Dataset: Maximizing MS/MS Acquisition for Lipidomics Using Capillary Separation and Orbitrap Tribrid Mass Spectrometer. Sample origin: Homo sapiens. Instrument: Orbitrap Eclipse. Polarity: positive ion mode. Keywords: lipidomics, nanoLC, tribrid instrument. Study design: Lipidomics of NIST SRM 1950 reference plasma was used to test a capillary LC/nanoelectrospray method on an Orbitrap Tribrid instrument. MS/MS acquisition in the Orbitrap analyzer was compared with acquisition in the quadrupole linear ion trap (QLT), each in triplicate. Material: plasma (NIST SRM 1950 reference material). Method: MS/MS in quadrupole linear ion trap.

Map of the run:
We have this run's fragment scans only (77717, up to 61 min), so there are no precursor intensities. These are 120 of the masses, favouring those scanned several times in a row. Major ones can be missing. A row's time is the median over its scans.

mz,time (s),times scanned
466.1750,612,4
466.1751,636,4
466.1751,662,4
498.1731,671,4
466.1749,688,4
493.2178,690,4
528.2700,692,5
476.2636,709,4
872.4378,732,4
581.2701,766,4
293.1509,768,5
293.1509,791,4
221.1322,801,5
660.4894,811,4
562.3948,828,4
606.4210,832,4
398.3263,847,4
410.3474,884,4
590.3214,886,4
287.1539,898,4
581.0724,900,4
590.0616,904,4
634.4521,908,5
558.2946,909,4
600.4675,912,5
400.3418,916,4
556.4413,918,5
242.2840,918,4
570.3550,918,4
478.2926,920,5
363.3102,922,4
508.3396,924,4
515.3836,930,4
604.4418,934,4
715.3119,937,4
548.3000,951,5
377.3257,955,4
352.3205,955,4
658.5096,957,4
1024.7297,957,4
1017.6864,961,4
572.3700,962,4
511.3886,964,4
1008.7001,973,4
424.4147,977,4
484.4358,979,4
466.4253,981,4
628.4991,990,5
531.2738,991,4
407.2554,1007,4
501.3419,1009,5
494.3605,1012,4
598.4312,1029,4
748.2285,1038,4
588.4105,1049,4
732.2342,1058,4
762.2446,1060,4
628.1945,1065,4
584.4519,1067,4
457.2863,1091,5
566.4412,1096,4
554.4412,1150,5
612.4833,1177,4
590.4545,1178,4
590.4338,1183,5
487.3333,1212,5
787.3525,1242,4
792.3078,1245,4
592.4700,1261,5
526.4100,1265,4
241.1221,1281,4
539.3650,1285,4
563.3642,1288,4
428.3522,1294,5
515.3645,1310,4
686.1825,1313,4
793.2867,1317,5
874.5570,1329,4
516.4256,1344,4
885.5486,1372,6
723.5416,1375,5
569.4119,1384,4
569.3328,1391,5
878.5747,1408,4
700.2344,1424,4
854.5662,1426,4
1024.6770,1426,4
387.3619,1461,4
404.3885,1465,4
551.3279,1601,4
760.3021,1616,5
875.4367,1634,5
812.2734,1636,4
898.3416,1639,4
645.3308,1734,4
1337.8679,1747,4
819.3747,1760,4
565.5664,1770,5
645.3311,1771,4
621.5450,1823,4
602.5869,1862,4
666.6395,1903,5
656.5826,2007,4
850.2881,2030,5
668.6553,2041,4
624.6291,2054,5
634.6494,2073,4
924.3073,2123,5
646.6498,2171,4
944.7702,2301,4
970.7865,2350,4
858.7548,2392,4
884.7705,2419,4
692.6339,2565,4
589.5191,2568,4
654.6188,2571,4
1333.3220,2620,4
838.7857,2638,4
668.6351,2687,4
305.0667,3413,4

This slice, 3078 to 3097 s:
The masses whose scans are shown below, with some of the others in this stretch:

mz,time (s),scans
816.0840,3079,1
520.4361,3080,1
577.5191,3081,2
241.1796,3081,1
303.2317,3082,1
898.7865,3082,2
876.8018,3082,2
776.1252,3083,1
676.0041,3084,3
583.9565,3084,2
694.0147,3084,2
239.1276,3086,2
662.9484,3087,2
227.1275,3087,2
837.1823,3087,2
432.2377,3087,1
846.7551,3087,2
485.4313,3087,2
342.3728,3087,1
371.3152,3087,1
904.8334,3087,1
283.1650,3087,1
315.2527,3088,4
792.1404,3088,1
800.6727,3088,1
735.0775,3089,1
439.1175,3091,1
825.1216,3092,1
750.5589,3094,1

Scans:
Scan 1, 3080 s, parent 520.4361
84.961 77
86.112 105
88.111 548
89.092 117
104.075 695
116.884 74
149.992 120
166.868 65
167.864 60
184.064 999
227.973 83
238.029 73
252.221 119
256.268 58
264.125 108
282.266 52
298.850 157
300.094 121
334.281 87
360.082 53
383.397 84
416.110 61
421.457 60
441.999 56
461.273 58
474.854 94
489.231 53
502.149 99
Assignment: Tentative composition C32H58NO4+. Some main peaks are unassigned, so the spectrum may be mixed.

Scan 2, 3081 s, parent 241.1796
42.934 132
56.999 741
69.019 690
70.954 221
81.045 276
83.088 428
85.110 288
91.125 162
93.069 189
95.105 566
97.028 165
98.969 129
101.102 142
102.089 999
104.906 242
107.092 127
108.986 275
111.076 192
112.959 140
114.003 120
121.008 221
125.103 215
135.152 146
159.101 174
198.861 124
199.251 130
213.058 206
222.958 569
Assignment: Unknown.

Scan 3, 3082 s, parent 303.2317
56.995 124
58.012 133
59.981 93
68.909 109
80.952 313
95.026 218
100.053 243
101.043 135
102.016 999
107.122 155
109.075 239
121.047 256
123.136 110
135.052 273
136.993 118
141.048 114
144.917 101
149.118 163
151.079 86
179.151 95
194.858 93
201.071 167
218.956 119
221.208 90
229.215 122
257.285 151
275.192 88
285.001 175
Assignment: Tentative composition C20H31O2+. Some main peaks are unassigned, so the spectrum may be mixed.

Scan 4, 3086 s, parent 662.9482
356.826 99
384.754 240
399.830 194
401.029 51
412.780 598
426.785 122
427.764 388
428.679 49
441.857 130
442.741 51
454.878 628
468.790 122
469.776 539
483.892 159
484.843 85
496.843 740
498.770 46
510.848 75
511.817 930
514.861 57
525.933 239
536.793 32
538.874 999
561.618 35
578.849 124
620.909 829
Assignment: Reads as inorganic or metal-containing ion. Confidence 0.65.

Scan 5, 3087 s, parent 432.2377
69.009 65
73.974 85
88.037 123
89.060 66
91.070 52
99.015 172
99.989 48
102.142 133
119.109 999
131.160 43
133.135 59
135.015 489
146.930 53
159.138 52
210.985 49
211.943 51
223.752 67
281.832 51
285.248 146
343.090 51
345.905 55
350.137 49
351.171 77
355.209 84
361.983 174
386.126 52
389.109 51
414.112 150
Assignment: Unknown.

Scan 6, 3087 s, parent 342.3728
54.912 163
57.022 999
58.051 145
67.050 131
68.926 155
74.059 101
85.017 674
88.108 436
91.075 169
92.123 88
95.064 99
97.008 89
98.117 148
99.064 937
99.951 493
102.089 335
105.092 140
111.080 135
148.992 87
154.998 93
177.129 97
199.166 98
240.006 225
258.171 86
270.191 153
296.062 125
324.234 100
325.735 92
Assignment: No confident match or formula.

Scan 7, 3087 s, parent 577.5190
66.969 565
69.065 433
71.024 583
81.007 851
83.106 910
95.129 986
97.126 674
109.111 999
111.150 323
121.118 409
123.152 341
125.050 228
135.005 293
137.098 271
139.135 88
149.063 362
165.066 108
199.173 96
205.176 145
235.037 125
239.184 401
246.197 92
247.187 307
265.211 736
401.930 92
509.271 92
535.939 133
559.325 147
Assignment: Unassigned.

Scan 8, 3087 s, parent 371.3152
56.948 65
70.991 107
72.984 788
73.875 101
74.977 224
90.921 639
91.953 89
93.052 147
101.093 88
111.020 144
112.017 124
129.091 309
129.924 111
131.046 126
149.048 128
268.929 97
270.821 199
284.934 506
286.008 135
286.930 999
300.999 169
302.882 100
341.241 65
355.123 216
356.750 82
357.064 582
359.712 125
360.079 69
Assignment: No confident match or formula.

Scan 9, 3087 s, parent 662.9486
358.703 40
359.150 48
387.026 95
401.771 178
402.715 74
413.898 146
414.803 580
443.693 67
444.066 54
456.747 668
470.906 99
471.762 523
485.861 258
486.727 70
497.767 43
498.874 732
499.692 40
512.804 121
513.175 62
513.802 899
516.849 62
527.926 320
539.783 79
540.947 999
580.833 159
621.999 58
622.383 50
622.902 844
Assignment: Reads as inorganic or metal-containing ion. Confidence 0.65.

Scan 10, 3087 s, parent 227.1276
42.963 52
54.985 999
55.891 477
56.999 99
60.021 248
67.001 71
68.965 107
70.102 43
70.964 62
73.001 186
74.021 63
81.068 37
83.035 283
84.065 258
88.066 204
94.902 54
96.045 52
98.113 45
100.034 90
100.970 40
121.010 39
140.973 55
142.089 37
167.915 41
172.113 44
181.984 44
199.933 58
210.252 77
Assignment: Ion formula C12H19O4+; adduct and structure open. A better scan would help confirm this. Some main peaks are unassigned, so the spectrum may be mixed.

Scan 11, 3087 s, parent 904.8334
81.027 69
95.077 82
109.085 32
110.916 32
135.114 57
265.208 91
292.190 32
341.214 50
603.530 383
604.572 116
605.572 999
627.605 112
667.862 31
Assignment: Ion formula C57H110NO6+; adduct and structure open. Confidence 0.91. Class: Glycerolipids.
Peak formulas, by exact mass:
627.605 C43H79O2+

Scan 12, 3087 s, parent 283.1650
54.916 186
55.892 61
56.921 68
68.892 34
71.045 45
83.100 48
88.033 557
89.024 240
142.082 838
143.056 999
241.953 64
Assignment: Tentative composition C14H23N2O4+. A better scan would help confirm this. Some main peaks are unassigned, so the spectrum may be mixed.

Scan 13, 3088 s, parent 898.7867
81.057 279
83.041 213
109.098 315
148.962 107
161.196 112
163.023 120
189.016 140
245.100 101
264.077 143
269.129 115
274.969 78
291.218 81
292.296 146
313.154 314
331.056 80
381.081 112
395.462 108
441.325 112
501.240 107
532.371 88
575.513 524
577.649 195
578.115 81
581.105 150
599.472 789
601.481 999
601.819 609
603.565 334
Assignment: Tentative composition C57H104NO6+.

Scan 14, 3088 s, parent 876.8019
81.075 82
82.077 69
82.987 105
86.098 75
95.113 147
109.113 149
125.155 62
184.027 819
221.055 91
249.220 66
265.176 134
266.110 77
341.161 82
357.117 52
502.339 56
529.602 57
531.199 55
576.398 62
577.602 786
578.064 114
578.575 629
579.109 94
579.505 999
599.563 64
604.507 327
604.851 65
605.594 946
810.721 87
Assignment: Tentative composition C55H106NO6+.

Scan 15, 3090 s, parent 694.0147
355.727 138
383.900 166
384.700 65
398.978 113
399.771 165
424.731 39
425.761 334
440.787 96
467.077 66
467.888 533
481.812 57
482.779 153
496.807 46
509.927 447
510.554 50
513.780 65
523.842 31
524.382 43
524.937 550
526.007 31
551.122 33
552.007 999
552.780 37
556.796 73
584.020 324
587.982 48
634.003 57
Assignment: Reads as inorganic or metal-containing ion. Confidence 0.65.

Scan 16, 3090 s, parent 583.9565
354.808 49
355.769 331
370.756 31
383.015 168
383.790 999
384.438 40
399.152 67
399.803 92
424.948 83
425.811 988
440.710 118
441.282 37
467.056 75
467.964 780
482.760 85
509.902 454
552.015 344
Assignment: Reads as inorganic or metal-containing ion. Confidence 0.65.

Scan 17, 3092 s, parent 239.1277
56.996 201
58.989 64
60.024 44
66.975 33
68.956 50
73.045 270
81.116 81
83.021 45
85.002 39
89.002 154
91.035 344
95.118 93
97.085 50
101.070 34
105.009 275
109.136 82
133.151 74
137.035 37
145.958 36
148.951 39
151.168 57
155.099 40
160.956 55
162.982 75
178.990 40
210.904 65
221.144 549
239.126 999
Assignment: Tentative composition C13H19O4+. A better scan would help confirm this. Some main peaks are unassigned, so the spectrum may be mixed.

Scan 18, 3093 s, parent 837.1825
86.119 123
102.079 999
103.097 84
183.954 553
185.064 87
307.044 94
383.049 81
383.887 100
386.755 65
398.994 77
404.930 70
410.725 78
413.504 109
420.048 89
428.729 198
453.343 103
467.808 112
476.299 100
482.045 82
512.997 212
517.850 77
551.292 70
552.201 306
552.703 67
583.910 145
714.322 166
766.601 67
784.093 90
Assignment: No annotation.

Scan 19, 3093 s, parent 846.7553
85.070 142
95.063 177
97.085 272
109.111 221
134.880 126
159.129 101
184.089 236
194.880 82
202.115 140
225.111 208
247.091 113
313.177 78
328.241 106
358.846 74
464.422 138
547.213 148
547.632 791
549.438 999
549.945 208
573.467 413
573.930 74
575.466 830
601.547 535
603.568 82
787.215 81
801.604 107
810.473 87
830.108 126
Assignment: Tentative composition C53H100NO6+.

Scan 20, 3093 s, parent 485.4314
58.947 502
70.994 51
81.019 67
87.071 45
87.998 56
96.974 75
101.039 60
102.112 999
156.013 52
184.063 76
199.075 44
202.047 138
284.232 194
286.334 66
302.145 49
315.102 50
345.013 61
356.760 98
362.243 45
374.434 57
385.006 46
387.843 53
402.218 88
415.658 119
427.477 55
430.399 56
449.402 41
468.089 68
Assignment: Tentative composition C28H57N2O4+. This ion alone may not settle the call. Some main peaks are unassigned, so the spectrum may be mixed.

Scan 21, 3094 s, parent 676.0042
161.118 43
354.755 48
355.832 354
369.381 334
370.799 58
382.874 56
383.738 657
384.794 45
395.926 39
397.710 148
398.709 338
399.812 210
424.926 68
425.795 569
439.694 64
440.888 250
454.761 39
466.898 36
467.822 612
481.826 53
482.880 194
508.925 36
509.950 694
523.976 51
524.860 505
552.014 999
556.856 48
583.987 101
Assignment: Reads as inorganic or metal-containing ion. Confidence 0.65.

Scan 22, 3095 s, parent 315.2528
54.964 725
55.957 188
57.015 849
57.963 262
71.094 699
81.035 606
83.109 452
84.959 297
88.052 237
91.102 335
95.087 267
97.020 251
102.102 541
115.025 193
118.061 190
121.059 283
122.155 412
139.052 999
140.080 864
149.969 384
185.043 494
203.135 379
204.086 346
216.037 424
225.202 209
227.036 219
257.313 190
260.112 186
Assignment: Unknown.

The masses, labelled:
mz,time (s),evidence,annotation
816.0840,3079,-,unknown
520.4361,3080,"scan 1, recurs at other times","tentatively C32H58NO4+ (the spectrum may be mixed) (perhaps background, or a peak's tail)"
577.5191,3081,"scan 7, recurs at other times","unknown (perhaps background, or a peak's tail)"
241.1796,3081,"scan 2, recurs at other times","unknown (perhaps background, or a peak's tail)"
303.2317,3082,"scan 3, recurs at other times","tentatively C20H31O2+ (the spectrum may be mixed) (perhaps background, or a peak's tail)"
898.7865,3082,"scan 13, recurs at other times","tentatively C57H104NO6+ (perhaps background, or a peak's tail)"
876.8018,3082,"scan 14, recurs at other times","tentatively C55H106NO6+ (perhaps background, or a peak's tail)"
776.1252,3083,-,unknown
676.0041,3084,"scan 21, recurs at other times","probably an inorganic or metal-containing ion (perhaps background, or a peak's tail)"
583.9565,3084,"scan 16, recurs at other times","probably an inorganic or metal-containing ion (perhaps background, or a peak's tail)"
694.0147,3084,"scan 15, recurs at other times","probably an inorganic or metal-containing ion (perhaps background, or a peak's tail)"
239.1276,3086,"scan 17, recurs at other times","tentatively C13H19O4+ (the spectrum may be mixed) (perhaps background, or a peak's tail)"
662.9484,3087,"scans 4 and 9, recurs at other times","probably an inorganic or metal-containing ion (perhaps background, or a peak's tail)"
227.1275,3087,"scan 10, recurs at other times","probably C12H19O4+ (the spectrum may be mixed) (perhaps background, or a peak's tail)"
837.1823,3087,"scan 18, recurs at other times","unknown (perhaps background, or a peak's tail)"
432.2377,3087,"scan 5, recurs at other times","unknown (perhaps background, or a peak's tail)"
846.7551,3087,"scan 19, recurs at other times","tentatively C53H100NO6+ (perhaps background, or a peak's tail)"
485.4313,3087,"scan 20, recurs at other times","tentatively C28H57N2O4+ (the spectrum may be mixed) (perhaps background, or a peak's tail)"
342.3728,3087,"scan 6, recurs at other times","unknown (perhaps background, or a peak's tail)"
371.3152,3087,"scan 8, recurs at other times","unknown (perhaps background, or a peak's tail)"
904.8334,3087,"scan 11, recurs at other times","C57H110NO6+ (perhaps background, or a peak's tail)"
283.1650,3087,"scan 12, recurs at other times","tentatively C14H23N2O4+ (the spectrum may be mixed) (perhaps background, or a peak's tail)"
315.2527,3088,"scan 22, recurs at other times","unknown (perhaps background, or a peak's tail)"
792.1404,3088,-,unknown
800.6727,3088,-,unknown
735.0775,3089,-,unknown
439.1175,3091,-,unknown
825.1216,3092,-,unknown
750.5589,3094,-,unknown